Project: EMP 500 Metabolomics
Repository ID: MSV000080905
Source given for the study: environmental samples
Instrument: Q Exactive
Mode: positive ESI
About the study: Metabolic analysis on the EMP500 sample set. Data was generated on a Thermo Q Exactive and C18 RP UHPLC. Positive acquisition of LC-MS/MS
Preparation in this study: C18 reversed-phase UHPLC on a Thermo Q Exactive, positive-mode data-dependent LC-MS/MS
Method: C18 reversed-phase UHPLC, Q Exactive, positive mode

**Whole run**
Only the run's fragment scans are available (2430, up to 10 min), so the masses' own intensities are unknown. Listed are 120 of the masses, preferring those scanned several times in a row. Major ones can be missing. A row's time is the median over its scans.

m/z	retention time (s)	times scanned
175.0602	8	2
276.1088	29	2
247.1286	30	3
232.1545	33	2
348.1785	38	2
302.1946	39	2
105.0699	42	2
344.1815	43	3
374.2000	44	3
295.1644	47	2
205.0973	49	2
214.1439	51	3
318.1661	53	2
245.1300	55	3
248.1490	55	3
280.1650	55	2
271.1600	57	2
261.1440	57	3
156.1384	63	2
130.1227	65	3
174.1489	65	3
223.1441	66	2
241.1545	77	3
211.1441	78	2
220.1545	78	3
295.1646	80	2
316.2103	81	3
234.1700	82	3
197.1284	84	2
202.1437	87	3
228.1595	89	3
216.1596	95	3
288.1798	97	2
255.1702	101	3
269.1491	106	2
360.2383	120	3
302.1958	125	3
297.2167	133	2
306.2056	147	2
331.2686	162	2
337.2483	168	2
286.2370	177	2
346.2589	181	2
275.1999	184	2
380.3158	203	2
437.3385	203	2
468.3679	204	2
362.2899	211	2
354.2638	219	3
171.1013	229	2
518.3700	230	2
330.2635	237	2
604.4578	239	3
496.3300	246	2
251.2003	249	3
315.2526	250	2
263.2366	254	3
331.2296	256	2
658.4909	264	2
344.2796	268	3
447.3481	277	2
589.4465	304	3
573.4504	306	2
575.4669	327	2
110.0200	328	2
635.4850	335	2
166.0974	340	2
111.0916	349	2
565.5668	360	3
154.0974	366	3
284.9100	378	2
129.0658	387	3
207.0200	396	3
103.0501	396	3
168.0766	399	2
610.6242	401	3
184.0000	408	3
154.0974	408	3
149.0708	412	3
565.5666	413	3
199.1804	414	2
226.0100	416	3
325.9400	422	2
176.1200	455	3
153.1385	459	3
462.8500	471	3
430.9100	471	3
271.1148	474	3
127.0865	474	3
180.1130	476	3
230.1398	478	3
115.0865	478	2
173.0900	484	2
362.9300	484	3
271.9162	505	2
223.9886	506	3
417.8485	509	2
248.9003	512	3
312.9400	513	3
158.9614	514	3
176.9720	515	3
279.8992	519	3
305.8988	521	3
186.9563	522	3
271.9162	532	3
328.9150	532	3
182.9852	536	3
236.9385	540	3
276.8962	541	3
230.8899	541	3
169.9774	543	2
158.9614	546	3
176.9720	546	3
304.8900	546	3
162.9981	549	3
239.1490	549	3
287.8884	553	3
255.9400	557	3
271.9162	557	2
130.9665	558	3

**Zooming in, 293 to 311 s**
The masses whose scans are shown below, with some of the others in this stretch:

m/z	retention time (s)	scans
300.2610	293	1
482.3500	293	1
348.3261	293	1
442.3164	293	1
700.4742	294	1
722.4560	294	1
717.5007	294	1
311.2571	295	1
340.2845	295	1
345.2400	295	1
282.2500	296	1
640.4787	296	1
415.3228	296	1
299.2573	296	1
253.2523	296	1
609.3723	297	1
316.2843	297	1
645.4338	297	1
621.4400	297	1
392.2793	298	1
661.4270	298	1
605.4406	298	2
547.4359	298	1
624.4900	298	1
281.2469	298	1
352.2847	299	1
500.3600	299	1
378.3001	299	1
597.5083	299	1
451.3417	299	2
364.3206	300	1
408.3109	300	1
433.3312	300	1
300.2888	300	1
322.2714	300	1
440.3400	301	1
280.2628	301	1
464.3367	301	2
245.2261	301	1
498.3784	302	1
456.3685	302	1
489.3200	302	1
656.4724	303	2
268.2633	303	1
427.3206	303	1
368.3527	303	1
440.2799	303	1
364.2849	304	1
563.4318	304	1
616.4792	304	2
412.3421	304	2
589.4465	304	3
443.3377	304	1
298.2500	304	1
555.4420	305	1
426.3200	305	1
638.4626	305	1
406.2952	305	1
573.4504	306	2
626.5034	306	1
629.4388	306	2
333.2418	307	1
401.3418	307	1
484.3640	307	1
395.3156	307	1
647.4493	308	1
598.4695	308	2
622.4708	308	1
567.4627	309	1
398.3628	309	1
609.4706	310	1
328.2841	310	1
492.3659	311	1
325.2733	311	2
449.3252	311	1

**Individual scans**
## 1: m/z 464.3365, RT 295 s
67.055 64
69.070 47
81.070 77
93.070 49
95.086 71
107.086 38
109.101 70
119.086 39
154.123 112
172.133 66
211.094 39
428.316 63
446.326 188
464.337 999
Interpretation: The ion is C27H46NO5+. (p = 0.99)

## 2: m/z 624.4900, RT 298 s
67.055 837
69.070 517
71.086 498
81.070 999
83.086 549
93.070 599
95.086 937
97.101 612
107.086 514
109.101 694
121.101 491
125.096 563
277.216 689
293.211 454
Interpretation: Fragments with one fitting formula: 109.101 C8H13+, 97.101 C7H13+, 95.086 C7H11+, 81.070 C6H9+, 67.055 C5H7+.

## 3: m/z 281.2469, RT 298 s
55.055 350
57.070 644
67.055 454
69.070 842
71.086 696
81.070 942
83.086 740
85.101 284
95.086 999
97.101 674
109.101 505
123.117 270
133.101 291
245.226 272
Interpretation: Fragments: 95.086 C7H11+, 81.070 C6H9+. The ion is C18H33O2+. (p = 1.00) Class: Fatty Acyls.

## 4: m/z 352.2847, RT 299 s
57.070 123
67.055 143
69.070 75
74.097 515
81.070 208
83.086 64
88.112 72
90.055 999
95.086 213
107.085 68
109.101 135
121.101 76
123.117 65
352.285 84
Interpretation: C21H37NO3, [M+H]+: FA 18:2 amide of alanine or an isomer (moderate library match). The chain is known only by its carbons and double bonds. Belongs to N-acyl amide.

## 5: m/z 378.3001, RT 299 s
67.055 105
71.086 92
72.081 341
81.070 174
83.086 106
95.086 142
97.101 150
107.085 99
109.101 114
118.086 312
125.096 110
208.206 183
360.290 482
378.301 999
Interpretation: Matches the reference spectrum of FA 18:3 amide of valine: C23H39NO3, ion [M+H]+. Compound class: N-acyl amide.

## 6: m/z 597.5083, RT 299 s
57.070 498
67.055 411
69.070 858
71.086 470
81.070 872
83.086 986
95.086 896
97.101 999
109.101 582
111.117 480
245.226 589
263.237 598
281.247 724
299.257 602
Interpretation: Assigned ions: 97.101 C7H13+, 95.086 C7H11+, 83.086 C6H11+, 81.070 C6H9+. The ion is C36H69O6+. (p = 0.99)

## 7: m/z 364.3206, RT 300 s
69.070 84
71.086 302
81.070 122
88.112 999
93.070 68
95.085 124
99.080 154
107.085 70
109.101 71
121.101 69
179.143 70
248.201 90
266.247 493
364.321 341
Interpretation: The ion is C23H42NO2+. (p = 0.97)

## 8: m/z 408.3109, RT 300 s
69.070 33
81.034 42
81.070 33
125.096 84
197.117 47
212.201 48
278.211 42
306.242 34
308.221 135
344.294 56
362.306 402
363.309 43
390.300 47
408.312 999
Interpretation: Assigned product ions: 362.306 C23H40NO2+, 308.221 C18H30NO3+, 125.096 C8H13O+. The ion is C24H42NO4+. (p = 0.99)

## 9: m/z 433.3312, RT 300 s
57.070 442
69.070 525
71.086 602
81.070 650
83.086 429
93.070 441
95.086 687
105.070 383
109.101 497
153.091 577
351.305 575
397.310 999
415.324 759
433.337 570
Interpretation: Neutral losses: 2 H2O to 397.310. Fragments with one fitting formula: 109.101 C8H13+, 95.086 C7H11+, 81.070 C6H9+, 71.086 C5H11+, 69.070 C5H9+.

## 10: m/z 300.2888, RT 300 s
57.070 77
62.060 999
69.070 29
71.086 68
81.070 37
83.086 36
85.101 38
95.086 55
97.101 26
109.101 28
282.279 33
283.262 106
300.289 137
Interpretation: Neutral losses: H3N (ammonia) to 283.262. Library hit: Palmitoylethanolamide; C18H37NO2; [M+H]+; CCCCCCCCCCCCCCCC(=O)NCCO. Chain isomers are possible. Compound class: Carboximidic acids and derivatives.

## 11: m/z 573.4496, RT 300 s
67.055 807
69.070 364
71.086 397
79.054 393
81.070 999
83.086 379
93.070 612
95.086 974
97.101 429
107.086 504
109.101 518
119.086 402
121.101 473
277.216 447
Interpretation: Formula only (level 4): C36H60O5, [M+H]+.

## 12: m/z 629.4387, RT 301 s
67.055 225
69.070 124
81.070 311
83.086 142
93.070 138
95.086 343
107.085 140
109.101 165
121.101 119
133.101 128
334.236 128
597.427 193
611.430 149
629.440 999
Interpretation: Ion formula probably C36H62NaO7+. This scan alone may not settle the call. (p = 0.65)

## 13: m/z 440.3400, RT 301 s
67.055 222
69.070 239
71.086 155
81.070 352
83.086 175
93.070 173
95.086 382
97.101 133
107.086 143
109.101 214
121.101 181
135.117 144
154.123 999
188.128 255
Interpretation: Fragments with one fitting formula: 109.101 C8H13+, 95.086 C7H11+, 81.070 C6H9+, 69.070 C5H9+, 67.055 C5H7+.

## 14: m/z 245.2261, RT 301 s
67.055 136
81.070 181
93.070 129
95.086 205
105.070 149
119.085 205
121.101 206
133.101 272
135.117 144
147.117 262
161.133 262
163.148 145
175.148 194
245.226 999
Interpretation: The ion is best explained as C18H29+.

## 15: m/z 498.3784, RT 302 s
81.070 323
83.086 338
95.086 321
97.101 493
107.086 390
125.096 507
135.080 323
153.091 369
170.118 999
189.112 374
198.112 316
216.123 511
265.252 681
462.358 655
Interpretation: Ion C28H52NO6+, likely [M+H]+ of C28H51NO6; structure open. (p = 0.92). Class: Glycerolipids.
Chance of each structure for C28H51NO6 [M+H]+: CCCCCCC=CCCCCCCCC(=O)OC(CO)COC(=O)CCCCCCCC(N)=O (in silico): 9%; CCCCCCC=CCCCCCCCC(=O)OCC(O)COC(=O)CCCCCCCC(N)=O (in silico): 4%; something else: 87%

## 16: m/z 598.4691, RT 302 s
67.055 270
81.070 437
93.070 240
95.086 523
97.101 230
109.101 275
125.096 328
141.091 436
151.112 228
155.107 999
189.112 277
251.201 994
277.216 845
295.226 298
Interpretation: Ranked ion formulas (unconfirmed): C34H64NO7+, score 0.42. Fragments with one fitting formula: 109.101 C8H13+, 95.086 C7H11+, 93.070 C7H9+, 81.070 C6H9+, 67.055 C5H7+.

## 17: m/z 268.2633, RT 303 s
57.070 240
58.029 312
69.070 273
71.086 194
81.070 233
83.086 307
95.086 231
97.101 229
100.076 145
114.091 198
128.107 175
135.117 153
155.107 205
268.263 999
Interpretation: Fragments: 83.086 C6H11+, 58.029 C2H4NO+. The ion is C17H34NO+. (p = 1.00) Class: Fatty Acyls.

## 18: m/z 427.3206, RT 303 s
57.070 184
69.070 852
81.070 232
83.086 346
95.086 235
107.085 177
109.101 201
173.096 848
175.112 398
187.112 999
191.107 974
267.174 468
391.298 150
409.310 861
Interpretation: The ion is C28H43O3+. (p = 1.00)

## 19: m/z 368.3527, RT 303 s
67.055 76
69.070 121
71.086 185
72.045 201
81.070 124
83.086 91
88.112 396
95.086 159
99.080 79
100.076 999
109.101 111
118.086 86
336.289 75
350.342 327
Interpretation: Ion formula probably C23H46NO2+. (p = 0.75)

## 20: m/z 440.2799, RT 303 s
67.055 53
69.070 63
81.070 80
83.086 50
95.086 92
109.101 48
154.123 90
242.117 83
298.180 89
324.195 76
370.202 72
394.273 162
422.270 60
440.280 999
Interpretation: Peaks explained: 394.273 C26H36NO2+, 95.086 C7H11+. Ion formula probably C27H38NO4+. (p = 0.71)

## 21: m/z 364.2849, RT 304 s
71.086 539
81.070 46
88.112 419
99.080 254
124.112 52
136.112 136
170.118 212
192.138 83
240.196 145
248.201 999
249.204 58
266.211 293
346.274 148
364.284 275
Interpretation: The ion is C22H38NO3+. (p = 0.97)

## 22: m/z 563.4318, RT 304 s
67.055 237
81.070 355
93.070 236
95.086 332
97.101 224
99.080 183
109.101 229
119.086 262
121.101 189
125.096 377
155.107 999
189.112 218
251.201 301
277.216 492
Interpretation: Ranked ion formulas (unconfirmed): C34H59O6+, score 0.41. Fragments with one fitting formula: 119.086 C9H11+, 95.086 C7H11+, 93.070 C7H9+, 81.070 C6H9+, 67.055 C5H7+.

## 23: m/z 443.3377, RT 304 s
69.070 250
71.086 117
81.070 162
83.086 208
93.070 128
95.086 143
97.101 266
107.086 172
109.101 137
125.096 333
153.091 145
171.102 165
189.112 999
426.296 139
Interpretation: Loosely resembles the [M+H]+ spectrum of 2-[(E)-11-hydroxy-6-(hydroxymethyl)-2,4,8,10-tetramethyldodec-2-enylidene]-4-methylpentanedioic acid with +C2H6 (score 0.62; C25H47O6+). Ranked ion formulas (unconfirmed): C25H47O6+, score 0.56. If right, neutral C25H46O6, [M+H]+. If C25H47O6+: assigned ions: 189.112 C9H17O4+, 125.096 C8H13O+.

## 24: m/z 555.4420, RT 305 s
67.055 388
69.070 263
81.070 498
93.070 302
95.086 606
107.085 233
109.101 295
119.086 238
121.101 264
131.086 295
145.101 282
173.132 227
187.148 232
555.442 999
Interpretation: Comes out with scan 11, and together they fit one molecule, C36H60O5, as [M+H]+ there and [M+H-H2O]+ here. That would make the ion C36H59O4+.

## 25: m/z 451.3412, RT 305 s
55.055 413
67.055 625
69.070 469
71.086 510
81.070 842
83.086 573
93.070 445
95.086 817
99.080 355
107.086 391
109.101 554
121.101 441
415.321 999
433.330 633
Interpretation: Neutral losses: H2O to 433.330, 2 H2O to 415.321. Fragments with one fitting formula: 109.101 C8H13+, 95.086 C7H11+, 83.086 C6H11+, 81.070 C6H9+, 67.055 C5H7+.

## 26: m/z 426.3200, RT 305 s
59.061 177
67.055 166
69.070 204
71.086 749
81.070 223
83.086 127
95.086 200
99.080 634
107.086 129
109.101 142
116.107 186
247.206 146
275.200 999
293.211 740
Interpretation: Ion formula probably C24H44NO5+. (p = 0.77)

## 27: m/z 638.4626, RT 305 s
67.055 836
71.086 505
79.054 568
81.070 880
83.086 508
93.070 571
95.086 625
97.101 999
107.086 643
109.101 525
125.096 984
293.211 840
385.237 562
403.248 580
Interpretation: Peaks explained: 293.211 C18H29O3+, 125.096 C8H13O+, 107.086 C8H11+, 97.101 C7H13+, 81.070 C6H9+, 67.055 C5H7+. Ion C36H64NO8+, likely [M+NH4]+ of C36H60O8; structure open. (p = 0.92)

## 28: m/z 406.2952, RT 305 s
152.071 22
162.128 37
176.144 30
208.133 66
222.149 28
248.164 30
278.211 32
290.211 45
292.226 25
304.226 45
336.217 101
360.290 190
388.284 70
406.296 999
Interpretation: The ion is C24H40NO4+. (p = 0.99)

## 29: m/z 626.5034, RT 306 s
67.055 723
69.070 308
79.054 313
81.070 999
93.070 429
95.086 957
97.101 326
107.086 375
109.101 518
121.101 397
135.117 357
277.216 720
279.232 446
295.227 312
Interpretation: Fragments: 95.086 C7H11+, 81.070 C6H9+, 67.055 C5H7+. Ion C36H68NO7+, likely [M+NH4]+ of C36H64O7; structure open. (p = 0.94) Class: Fatty Acyls.

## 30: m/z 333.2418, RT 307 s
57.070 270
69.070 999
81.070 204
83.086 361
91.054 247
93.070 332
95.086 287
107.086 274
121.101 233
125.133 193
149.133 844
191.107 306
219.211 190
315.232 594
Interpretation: Ion C21H33O3+, likely [M+H]+ of C21H32O3; structure open. (p = 0.82). Class: Prenol lipids.
Chance of each structure for C21H32O3 [M+H]+: Demethylincisterol A3, CC(C)C(C)C=CC(C)C1CCC2C3=CC(=O)OC3(O)CCC21C: 33%; Camphosterol A, CC(C=CC(C)C1CCC2C3=CC(=O)OC3CCC21C)C(C)CO: 12%; Fusariumin C, CCC(C)C(C)C=CC(C)C1CCC2=C(C(=O)O)C(=O)CCC21C: 5%; Fusosteride A, CC(C)C(C)C=CC(C)C1CCC2=C(CC(=O)O)C(=O)CCC21C: 5%; something else: 45%

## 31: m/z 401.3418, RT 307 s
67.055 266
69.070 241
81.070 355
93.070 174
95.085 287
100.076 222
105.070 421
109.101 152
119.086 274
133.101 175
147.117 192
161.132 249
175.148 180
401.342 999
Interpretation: The ion is C27H45O2+. (p = 0.98)

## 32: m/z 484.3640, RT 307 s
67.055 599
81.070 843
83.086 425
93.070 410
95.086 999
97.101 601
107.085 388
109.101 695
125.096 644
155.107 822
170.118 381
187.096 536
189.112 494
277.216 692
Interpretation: Ion formula probably C27H50NO6+. (p = 0.58)

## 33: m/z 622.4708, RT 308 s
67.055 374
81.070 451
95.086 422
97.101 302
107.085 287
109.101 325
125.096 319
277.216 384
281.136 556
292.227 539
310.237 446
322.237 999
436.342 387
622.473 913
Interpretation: Fragments with one fitting formula: 109.101 C8H13+, 97.101 C7H13+, 95.086 C7H11+, 81.070 C6H9+, 67.055 C5H7+.

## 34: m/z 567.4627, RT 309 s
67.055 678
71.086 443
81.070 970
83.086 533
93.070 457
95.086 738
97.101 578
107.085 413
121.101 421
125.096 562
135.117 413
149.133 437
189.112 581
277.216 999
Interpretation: Ranked ion formulas (unconfirmed): C34H63O6+, score 0.58. Fragments with one fitting formula: 97.101 C7H13+, 95.086 C7H11+, 83.086 C6H11+, 81.070 C6H9+, 67.055 C5H7+.

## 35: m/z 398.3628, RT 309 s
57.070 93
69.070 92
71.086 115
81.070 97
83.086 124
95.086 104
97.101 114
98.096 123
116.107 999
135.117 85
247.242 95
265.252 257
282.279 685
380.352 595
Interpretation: Fragment formulas: 380.352 C24H46NO2+, 282.279 C18H36NO+, 116.107 C6H14NO+. A weak lead: Cer 24:1;O2, C24H47NO3, [M+H]+. (p = 0.51)

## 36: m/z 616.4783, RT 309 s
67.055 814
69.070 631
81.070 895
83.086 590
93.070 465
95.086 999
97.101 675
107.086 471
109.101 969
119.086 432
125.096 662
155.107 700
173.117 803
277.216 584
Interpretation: Ranked ion formulas (unconfirmed): C34H66NO8+, score 0.74. If C34H66NO8+: assigned ions: 109.101 C8H13+, 95.086 C7H11+, 81.070 C6H9+, 67.055 C5H7+.

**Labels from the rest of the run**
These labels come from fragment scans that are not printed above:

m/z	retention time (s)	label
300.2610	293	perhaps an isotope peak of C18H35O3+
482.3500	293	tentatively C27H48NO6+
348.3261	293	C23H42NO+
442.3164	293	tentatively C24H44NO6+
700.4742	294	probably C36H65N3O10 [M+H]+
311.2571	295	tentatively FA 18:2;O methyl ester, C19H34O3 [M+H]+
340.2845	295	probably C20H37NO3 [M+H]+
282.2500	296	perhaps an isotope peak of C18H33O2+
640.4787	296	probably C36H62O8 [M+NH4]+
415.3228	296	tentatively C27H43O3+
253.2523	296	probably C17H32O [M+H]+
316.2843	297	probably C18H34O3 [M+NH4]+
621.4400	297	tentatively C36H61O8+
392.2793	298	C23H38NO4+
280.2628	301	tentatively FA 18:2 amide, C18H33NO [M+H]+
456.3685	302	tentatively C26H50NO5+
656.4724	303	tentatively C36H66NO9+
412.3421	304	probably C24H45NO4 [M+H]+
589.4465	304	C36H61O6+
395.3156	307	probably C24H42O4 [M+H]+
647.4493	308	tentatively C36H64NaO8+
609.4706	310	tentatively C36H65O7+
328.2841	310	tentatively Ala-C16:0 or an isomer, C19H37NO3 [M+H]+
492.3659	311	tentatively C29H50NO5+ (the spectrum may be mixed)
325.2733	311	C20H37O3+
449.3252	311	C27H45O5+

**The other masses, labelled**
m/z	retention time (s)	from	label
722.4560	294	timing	probably [M+Na]+ of the molecule that gives 700.4742 (C36H65N3O10)
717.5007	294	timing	probably [M+NH4]+ of the molecule that gives 700.4742 (C36H65N3O10)
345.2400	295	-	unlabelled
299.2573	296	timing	probably [M+H]+ of the molecule that gives 316.2843 (C18H34O3)
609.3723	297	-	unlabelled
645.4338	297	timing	probably [M+Na]+ of the molecule that gives 640.4787 (C36H62O8)
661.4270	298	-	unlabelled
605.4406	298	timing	probably [M+H-H2O]+ of the molecule that gives 640.4787 (C36H62O8)
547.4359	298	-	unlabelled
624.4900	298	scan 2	unlabelled
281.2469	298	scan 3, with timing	probably [M+H-H2O]+ of the molecule that gives 316.2843 (C18H34O3)
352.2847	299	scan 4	tentatively FA 18:2 amide of alanine or an isomer, C21H37NO3 [M+H]+
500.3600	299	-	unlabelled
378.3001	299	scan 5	putatively FA 18:3 amide of valine, C23H39NO3 [M+H]+
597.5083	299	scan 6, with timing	probably [2M+H]+ of the molecule that gives 316.2843 (C18H34O3)
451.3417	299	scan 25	unlabelled
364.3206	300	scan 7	C23H42NO2+
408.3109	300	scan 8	C24H42NO4+
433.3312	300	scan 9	unlabelled
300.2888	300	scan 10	putatively Palmitoylethanolamide or an isomer, C18H37NO2 [M+H]+
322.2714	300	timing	probably [M+Na]+ of the molecule that gives 300.2888 (putatively Palmitoylethanolamide or an isomer)
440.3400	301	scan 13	unlabelled
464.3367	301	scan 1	C27H46NO5+
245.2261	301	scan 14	C18H29+
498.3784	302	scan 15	probably C28H51NO6 [M+H]+
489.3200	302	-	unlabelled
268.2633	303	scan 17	C17H34NO+
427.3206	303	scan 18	C28H43O3+
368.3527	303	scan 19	tentatively C23H46NO2+
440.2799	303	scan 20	tentatively C27H38NO4+
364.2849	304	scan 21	C22H38NO3+
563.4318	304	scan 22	unlabelled
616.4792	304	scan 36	unlabelled
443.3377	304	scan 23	unlabelled
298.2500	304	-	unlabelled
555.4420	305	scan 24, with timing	probably [M+H-H2O]+ of the molecule that gives 573.4504 (C36H60O5)
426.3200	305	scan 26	tentatively C24H44NO5+
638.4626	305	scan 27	probably C36H60O8 [M+NH4]+
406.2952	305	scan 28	C24H40NO4+
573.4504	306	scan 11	probably C36H60O5 [M+H]+
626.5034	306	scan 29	probably C36H64O7 [M+NH4]+
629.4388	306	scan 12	tentatively C36H62NaO7+
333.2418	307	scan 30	probably C21H32O3 [M+H]+
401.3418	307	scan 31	C27H45O2+
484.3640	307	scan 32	tentatively C27H50NO6+
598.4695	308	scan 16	unlabelled
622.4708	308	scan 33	unlabelled
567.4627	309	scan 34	unlabelled
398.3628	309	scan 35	tentatively Cer 24:1;O2, C24H47NO3 [M+H]+

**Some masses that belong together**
- At 294 s, 3 masses probably come from one molecule, C36H65N3O10: 700.4742 [M+H]+, 722.4560 [M+Na]+ and 717.5007 [M+NH4]+.
- At 296 s, 3 masses probably come from one molecule, C36H62O8: 640.4787 [M+NH4]+, 645.4338 [M+Na]+ and 605.4406 [M+H-H2O]+.
- At 297 s, 4 masses probably come from one molecule, C18H34O3: 316.2843 [M+NH4]+, 299.2573 [M+H]+, 281.2469 [M+H-H2O]+ and 597.5083 [2M+H]+.
- At 300 s, 2 masses probably come from one molecule, putatively Palmitoylethanolamide or an isomer (C18H37NO2): 300.2888 [M+H]+ and 322.2714 [M+Na]+.
- At 306 s, 2 masses probably come from one molecule, C36H60O5: 573.4504 [M+H]+ and 555.4420 [M+H-H2O]+.